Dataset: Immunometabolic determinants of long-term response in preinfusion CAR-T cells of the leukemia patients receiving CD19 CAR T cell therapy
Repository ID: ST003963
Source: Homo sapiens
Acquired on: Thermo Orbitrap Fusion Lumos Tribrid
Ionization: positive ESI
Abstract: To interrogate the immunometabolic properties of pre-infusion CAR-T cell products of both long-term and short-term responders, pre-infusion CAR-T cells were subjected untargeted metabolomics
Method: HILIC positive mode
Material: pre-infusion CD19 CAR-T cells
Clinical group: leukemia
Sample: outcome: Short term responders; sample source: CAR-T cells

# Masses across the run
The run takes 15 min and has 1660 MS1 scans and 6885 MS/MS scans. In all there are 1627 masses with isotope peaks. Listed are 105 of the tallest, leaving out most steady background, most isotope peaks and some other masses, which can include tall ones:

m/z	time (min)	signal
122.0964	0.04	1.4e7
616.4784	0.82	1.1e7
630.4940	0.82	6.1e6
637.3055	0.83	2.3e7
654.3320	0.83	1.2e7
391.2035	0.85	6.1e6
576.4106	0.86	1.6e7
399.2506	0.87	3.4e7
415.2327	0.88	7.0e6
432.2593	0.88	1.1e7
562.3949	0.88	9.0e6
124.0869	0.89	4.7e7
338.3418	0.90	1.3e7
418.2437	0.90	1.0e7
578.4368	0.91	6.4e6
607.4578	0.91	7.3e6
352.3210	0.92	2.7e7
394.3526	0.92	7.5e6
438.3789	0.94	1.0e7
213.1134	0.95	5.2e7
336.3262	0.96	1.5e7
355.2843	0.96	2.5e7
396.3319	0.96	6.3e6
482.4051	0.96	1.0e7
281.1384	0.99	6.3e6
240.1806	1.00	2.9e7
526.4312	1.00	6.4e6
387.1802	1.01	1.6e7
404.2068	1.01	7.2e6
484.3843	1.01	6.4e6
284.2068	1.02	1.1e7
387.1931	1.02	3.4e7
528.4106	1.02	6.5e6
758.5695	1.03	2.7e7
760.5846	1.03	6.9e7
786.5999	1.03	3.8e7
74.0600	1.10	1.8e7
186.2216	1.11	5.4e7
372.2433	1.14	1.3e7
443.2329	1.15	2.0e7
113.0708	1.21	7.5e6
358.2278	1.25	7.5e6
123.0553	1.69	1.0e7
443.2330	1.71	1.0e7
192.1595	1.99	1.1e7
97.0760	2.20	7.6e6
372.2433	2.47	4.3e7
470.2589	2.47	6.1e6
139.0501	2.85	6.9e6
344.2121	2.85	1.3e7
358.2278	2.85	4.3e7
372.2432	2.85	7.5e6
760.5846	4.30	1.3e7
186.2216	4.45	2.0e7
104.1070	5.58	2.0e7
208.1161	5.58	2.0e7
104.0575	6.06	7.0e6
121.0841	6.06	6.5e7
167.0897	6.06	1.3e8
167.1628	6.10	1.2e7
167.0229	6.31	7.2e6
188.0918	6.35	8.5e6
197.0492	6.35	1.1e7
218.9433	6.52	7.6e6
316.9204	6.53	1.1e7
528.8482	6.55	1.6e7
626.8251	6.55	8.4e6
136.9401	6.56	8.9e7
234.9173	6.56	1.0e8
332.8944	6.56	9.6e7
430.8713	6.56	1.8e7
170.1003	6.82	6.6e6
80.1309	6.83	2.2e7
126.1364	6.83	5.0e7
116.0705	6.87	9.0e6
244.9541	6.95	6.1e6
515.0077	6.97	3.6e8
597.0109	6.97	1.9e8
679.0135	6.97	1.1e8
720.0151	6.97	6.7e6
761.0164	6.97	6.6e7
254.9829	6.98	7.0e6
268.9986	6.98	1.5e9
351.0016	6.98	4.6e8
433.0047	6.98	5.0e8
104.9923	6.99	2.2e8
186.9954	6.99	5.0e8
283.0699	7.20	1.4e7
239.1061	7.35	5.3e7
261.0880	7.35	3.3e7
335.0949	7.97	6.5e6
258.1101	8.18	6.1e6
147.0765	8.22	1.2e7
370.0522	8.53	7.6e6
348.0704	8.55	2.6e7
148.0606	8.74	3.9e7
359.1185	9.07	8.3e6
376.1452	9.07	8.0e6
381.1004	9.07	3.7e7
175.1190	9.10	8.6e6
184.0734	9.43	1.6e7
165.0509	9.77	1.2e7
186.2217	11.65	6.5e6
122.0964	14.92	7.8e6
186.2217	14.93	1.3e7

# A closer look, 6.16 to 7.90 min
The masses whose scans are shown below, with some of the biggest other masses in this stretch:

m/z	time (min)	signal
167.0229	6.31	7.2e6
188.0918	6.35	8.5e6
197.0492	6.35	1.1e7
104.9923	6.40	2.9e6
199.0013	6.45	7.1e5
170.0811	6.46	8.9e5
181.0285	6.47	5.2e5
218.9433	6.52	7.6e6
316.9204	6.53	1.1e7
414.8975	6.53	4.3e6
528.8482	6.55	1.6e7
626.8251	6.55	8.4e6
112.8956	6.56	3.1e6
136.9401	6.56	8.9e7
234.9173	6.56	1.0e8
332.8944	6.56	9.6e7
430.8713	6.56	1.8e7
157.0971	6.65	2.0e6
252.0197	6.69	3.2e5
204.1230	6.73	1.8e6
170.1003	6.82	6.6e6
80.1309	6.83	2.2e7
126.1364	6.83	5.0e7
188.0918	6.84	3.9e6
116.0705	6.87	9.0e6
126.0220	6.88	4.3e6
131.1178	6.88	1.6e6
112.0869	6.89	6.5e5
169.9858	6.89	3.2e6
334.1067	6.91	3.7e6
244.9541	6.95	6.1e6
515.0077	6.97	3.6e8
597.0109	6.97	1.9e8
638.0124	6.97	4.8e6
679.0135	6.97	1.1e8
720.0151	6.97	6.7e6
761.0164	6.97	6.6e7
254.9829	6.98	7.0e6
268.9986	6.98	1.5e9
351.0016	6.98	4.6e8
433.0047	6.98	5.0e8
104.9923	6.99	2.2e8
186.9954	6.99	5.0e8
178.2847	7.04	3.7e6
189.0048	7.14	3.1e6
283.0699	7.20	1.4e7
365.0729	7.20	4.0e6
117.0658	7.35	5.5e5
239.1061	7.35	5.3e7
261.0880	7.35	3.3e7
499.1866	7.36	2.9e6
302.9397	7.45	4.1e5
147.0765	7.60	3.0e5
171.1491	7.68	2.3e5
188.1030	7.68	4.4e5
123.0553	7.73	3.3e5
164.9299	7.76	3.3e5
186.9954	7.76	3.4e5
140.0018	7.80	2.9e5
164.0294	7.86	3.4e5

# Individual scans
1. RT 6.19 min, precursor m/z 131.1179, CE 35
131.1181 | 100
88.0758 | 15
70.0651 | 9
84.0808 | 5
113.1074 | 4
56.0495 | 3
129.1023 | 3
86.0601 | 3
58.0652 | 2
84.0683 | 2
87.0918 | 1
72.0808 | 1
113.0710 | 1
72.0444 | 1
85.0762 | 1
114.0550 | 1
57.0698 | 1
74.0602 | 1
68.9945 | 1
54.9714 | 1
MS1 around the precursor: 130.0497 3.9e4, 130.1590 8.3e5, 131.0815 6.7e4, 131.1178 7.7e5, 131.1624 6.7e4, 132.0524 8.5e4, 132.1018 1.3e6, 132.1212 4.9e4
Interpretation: Formula C6H14N2O, ion [M+H]+. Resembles 1-Piperazineethanol (OCCN1CCNCC1) but not peak for peak; possibly an isomer.
Assigned peaks: 131.1181 = C6H15N2O+ (precursor) | 113.1074 = C6H13N2+ | 88.0758 = C4H10NO+ | 84.0808 = C5H10N+ | 70.0651 = C4H8N+ | 58.0652 = C3H8N+ | 56.0495 = C3H6N+

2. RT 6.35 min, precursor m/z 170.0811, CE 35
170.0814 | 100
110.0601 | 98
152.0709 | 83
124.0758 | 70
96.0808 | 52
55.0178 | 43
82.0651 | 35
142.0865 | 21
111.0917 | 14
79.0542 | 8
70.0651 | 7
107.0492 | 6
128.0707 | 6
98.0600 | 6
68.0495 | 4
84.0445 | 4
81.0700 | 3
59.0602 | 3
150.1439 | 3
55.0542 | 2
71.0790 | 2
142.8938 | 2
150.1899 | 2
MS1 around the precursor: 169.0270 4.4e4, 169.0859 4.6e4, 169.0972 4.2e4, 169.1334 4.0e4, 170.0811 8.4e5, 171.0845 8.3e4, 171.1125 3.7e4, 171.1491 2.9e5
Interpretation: Composition C8H12NO3+; not identified further.
Assigned peaks: 170.0814 = C8H12NO3+ (precursor) | 152.0709 = C8H10NO2+ | 142.0865 = C7H12NO2+ | 128.0707 = C6H10NO2+ | 124.0758 = C7H10NO+ | 110.0601 = C6H8NO+ | 107.0492 = C7H7O+ | 98.0600 = C5H8NO+ | 96.0808 = C6H10N+ | 82.0651 = C5H8N+ | 79.0542 = C6H7+ | 70.0651 = C4H8N+ | 55.0178 = C3H3O+

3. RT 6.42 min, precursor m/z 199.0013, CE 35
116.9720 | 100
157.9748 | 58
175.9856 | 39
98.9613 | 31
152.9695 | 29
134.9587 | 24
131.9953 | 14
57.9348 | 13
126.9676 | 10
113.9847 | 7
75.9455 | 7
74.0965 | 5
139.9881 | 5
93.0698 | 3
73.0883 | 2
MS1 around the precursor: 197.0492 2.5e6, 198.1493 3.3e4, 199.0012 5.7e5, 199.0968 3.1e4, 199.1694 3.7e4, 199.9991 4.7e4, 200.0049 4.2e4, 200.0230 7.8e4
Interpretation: Likely inorganic or metal-containing ion.

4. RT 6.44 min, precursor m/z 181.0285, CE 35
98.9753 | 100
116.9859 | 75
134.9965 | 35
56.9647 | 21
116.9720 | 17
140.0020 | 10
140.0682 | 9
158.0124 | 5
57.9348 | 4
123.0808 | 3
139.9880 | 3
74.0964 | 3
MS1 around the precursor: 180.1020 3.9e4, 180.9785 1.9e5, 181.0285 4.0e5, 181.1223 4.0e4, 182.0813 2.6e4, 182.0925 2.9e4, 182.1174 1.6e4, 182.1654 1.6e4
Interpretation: Likely inorganic or metal-containing ion.

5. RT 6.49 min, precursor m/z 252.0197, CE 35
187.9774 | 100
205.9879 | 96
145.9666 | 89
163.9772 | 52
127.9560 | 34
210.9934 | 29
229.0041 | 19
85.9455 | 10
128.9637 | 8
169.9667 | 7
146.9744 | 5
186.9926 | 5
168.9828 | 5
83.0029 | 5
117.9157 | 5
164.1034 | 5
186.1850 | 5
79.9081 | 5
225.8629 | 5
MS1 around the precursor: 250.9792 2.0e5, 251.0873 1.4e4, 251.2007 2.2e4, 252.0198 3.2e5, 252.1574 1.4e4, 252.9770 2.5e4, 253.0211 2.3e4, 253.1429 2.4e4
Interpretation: Likely inorganic or metal-containing ion.

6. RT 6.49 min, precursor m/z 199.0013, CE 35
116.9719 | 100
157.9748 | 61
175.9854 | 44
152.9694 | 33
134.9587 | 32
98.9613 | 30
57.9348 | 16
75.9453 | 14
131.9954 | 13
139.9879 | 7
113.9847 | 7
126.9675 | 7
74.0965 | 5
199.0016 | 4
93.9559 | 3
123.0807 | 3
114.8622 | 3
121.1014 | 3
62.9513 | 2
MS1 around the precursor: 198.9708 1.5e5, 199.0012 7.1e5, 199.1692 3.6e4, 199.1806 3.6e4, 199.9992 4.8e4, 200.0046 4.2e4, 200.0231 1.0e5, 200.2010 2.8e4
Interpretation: Likely inorganic or metal-containing ion.

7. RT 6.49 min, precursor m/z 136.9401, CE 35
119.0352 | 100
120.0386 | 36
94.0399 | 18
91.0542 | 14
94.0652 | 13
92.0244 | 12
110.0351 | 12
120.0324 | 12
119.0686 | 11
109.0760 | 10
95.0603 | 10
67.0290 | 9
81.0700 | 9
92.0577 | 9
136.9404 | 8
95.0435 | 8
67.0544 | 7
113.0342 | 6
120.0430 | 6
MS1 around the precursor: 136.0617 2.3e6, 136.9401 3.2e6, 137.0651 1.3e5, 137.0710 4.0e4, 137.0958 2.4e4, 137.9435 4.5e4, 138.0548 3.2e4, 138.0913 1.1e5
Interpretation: No annotation.

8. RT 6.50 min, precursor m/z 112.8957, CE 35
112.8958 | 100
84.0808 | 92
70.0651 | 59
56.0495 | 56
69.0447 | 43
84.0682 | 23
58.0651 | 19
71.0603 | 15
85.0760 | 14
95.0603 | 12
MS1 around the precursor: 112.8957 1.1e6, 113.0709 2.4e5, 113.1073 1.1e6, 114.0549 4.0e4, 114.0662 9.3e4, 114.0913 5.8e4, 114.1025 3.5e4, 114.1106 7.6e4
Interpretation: Not annotated. The spectrum may be mixed.

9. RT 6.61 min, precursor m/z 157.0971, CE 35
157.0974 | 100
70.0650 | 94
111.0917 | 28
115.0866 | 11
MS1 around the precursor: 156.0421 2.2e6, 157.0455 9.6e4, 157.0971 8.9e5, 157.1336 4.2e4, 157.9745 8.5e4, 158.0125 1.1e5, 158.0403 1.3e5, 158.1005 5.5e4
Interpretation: Ion C7H13N2O2+, likely [M+H]+ of C7H12N2O2; structure open. Likely class: Carboxylic acids and derivatives.
Chance of each structure for C7H12N2O2 [M+H]+: 0.18 4-Homoectoine, CC1=NCCCC(C(=O)O)N1 | 0.82 not listed
Assigned peaks: 157.0974 = C7H13N2O2+ (precursor) | 115.0866 = C5H11N2O+ | 111.0917 = C6H11N2+ | 70.0650 = C4H8N+

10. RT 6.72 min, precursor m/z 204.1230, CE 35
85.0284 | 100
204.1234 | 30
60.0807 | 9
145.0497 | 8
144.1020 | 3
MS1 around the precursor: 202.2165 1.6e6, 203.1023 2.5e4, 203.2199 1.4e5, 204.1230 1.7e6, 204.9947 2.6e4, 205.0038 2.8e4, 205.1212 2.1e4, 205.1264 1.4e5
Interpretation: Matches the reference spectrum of Acetylcarnitine. Formula C9H17NO4, ion [M+H]+, structure CC(=O)OC(CC(=O)[O-])C[N+](C)(C)C. Lipid shorthand: CAR 2:0. (Lipids and lipid-like molecules / Fatty Acyls).
Assigned peaks: 204.1234 = C9H18NO4+ (precursor) | 145.0497 = C6H9O4+ | 144.1020 = C7H14NO2+ | 85.0284 = C4H5O2+ acylcarnitine marker | 60.0807 = C3H10N+ protonated trimethylamine

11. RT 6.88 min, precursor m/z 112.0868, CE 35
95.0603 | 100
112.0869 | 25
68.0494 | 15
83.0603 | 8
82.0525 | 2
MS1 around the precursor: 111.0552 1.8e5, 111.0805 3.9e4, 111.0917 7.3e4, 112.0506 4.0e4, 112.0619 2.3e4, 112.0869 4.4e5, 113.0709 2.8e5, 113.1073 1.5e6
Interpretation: C5H9N3, seen as [M+H]+; assigned to Histamine, NCCc1c[nH]cn1. Likely class: Organonitrogen compounds.
Chance of each structure for C5H9N3 [M+H]+: 0.97 Histamine, NCCc1c[nH]cn1 | 0.03 not listed
Assigned peaks: 112.0869 = C5H10N3+ (precursor) | 95.0603 = C5H7N2+ | 83.0603 = C4H7N2+ | 68.0494 = C4H6N+

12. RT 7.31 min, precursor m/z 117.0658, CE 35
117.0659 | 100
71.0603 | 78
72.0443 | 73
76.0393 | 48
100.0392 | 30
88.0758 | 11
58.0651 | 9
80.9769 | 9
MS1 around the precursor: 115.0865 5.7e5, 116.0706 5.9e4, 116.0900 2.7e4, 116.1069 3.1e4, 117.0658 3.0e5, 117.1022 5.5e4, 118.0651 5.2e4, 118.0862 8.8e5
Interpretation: Composition C4H9N2O2+; not identified further.
Assigned peaks: 117.0659 = C4H9N2O2+ (precursor) | 100.0392 = C4H6NO2+ | 76.0393 = C2H6NO2+ | 72.0443 = C3H6NO+ | 71.0603 = C3H7N2+ | 58.0651 = C3H8N+

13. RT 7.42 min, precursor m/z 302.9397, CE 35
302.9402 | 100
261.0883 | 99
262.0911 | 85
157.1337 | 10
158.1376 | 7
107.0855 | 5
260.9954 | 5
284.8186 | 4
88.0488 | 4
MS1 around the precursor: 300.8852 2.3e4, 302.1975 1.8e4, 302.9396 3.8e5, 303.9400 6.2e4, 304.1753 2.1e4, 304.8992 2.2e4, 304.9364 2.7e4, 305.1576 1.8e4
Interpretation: Not annotated.

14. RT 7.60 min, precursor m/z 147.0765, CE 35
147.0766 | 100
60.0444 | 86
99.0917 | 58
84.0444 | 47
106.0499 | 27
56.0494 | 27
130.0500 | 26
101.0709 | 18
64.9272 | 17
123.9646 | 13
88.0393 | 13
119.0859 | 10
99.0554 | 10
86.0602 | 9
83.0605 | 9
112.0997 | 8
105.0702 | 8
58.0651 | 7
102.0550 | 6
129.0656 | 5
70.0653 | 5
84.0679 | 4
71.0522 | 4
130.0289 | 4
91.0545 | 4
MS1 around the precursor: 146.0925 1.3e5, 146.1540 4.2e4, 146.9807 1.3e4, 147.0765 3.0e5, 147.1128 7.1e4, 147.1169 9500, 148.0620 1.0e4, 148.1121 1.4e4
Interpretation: Composition C5H11N2O3+; not identified further. Likely class: Carboxylic acids and derivatives.
Assigned peaks: 147.0766 = C5H11N2O3+ (precursor) | 130.0500 = C5H8NO3+ | 129.0656 = C5H9N2O2+ | 106.0499 = C3H8NO3+ | 102.0550 = C4H8NO2+ | 101.0709 = C4H9N2O+ | 99.0554 = C4H7N2O+ | 88.0393 = C3H6NO2+ | 86.0602 = C4H8NO+ | 84.0444 = C4H6NO+ | 83.0605 = C4H7N2+ | 70.0653 = C4H8N+ | 60.0444 = C2H6NO+ | 58.0651 = C3H8N+ | 56.0494 = C3H6N+

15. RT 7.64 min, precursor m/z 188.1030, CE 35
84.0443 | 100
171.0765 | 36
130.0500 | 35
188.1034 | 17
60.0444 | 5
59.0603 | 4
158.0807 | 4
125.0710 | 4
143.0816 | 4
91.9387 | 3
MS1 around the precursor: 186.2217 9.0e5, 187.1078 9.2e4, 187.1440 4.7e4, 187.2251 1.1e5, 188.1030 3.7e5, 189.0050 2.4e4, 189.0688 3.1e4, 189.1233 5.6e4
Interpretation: Ion C7H14N3O3+, likely [M+H]+ of C7H13N3O3; structure open. Likely class: Carboxylic acids and derivatives.
Chance of each structure for C7H13N3O3 [M+H]+: 0.13 CC(=N)NC(=O)CCC(N)C(=O)O (in silico) | 0.05 CC(=O)NC(CCC(=N)N)C(=O)O (in silico) | 0.05 5-amino-2-(1-aminoethylideneamino)-5-oxopentanoic acid, CC(N)=NC(CCC(N)=O)C(=O)O | 0.77 not listed
Assigned peaks: 188.1034 = C7H14N3O3+ (precursor) | 171.0765 = C7H11N2O3+ | 130.0500 = C5H8NO3+ | 84.0443 = C4H6NO+ | 60.0444 = C2H6NO+

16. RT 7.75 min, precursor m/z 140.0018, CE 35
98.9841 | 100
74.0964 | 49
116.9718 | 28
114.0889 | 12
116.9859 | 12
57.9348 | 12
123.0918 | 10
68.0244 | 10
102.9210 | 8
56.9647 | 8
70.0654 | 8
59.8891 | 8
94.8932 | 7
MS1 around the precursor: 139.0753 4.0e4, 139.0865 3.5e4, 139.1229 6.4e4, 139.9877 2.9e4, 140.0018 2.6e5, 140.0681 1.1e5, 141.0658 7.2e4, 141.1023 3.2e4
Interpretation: Likely inorganic or metal-containing ion.

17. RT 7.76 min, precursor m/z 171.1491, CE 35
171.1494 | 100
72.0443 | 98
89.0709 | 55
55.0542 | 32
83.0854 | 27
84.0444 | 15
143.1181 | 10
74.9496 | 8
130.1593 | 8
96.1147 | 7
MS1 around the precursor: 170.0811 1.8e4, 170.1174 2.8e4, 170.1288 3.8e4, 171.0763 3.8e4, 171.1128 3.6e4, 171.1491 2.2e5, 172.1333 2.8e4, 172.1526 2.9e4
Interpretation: Ion C9H19N2O+, likely [M+H]+ of C9H18N2O; structure open.
Chance of each structure for C9H18N2O [M+H]+: 0.29 3-Cyclohexyl-1,1-dimethylurea, CN(C)C(=O)NC1CCCCC1 | 0.10 N,N,4,4,6-pentamethyl-5,6-dihydro-1,3-oxazin-2-amine, CC1CC(C)(C)N=C(N(C)C)O1 | 0.61 not listed
Assigned peaks: 171.1494 = C9H19N2O+ (precursor) | 143.1181 = C7H15N2O+ | 89.0709 = C3H9N2O+ | 84.0444 = C4H6NO+ | 83.0854 = C6H11+ | 72.0443 = C3H6NO+ | 55.0542 = C4H7+

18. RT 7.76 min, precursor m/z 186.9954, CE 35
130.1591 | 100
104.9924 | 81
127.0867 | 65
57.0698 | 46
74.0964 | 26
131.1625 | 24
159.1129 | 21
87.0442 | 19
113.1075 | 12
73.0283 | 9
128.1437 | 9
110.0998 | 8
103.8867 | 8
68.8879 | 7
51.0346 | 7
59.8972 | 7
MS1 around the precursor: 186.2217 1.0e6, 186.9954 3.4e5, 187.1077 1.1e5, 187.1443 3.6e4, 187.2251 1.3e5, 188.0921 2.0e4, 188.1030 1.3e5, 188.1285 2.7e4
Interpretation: Unassigned.

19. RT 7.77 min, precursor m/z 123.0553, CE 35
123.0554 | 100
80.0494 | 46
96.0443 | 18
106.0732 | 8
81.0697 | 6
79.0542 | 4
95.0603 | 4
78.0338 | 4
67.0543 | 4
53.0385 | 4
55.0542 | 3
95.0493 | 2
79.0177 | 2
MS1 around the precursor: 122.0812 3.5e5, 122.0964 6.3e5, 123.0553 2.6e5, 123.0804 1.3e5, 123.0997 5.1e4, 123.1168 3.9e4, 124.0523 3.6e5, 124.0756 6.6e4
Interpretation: [M+H]+ of C6H6N2O; probably Nicotinamide, NC(=O)c1cccnc1 or a near isomer. Likely class: Pyridines and derivatives. The spectrum may be mixed.
Chance of each structure for C6H6N2O [M+H]+: 0.46 Nicotinamide, NC(=O)c1cccnc1 | 0.54 not listed
Assigned peaks: 123.0554 = C6H7N2O+ (precursor) | 96.0443 = C5H6NO+ | 95.0603 = C5H7N2+ | 80.0494 = C5H6N+ | 79.0177 = C5H3O+ | 78.0338 = C5H4N+ | 67.0543 = C5H7+ | 55.0542 = C4H7+ | 53.0385 = C4H5+

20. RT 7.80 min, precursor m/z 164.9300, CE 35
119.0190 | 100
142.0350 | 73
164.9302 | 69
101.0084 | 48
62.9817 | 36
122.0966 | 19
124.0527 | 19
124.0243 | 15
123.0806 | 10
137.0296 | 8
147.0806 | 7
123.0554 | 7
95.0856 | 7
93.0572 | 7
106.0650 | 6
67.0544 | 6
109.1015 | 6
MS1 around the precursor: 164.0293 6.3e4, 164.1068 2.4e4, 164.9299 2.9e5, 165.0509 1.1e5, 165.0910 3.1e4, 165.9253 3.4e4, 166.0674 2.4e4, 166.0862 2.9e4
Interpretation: Unknown.

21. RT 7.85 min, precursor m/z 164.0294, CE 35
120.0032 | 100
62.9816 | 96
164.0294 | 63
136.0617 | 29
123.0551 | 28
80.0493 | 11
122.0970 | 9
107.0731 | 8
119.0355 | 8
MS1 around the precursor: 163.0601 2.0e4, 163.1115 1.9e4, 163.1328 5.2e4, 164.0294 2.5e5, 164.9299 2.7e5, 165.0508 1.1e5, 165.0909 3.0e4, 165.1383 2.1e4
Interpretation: Unassigned.

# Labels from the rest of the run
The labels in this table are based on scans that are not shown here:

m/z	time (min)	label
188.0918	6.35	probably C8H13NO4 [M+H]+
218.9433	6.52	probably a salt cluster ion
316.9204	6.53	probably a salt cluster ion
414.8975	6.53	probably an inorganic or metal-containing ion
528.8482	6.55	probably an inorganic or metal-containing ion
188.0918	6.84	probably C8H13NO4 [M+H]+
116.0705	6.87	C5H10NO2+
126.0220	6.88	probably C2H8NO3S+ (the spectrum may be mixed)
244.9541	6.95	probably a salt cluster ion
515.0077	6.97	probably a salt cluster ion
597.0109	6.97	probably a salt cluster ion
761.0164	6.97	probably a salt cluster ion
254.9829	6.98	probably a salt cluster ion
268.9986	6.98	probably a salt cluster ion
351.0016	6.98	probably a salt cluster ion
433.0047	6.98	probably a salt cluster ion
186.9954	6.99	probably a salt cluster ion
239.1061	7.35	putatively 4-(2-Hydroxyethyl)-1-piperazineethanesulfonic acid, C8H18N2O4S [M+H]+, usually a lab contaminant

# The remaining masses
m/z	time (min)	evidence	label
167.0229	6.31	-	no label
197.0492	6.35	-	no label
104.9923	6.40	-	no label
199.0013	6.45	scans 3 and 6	probably an inorganic or metal-containing ion
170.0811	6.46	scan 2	C8H12NO3+
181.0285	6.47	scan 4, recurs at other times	probably an inorganic or metal-containing ion (perhaps background, or a peak's tail)
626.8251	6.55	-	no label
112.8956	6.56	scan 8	no label
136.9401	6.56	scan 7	no label
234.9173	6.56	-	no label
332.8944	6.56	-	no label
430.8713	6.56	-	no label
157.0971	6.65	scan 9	probably C7H12N2O2 [M+H]+
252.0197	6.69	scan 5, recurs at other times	probably an inorganic or metal-containing ion (perhaps background, or a peak's tail)
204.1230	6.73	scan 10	putatively Acetylcarnitine, C9H17NO4 [M+H]+
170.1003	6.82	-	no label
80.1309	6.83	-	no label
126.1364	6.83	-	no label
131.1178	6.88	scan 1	tentatively 1-Piperazineethanol or an isomer, C6H14N2O [M+H]+, usually a lab contaminant
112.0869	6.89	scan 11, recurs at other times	Histamine, C5H9N3 [M+H]+ (perhaps background, or a peak's tail)
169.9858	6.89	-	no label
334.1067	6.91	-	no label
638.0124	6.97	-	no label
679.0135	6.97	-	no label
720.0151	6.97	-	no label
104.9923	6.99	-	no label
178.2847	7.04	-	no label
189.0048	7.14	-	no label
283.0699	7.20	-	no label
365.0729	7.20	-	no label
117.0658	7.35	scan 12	C4H9N2O2+
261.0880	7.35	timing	probably [M+Na]+ of the molecule that gives 239.1061 (C8H18N2O4S), usually a lab contaminant
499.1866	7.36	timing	probably [2M+Na]+ of the molecule that gives 239.1061 (C8H18N2O4S), usually a lab contaminant
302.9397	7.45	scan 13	no label
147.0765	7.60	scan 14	C5H11N2O3+
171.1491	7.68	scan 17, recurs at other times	probably C9H18N2O [M+H]+ (perhaps background, or a peak's tail)
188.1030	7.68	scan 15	probably C7H13N3O3 [M+H]+
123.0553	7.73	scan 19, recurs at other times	likely Nicotinamide or an isomer, C6H6N2O [M+H]+ (the spectrum may be mixed) (perhaps background, or a peak's tail)
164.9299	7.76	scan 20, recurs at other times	no label (perhaps background, or a peak's tail)
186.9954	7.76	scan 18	no label
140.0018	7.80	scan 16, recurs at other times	probably an inorganic or metal-containing ion (perhaps background, or a peak's tail)
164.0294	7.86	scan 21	no label

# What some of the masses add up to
- At 7.35 min, 3 masses probably come from one molecule, putatively 4-(2-Hydroxyethyl)-1-piperazineethanesulfonic acid (C8H18N2O4S), usually a lab contaminant: 239.1061 [M+H]+, 261.0880 [M+Na]+ and 499.1866 [2M+Na]+.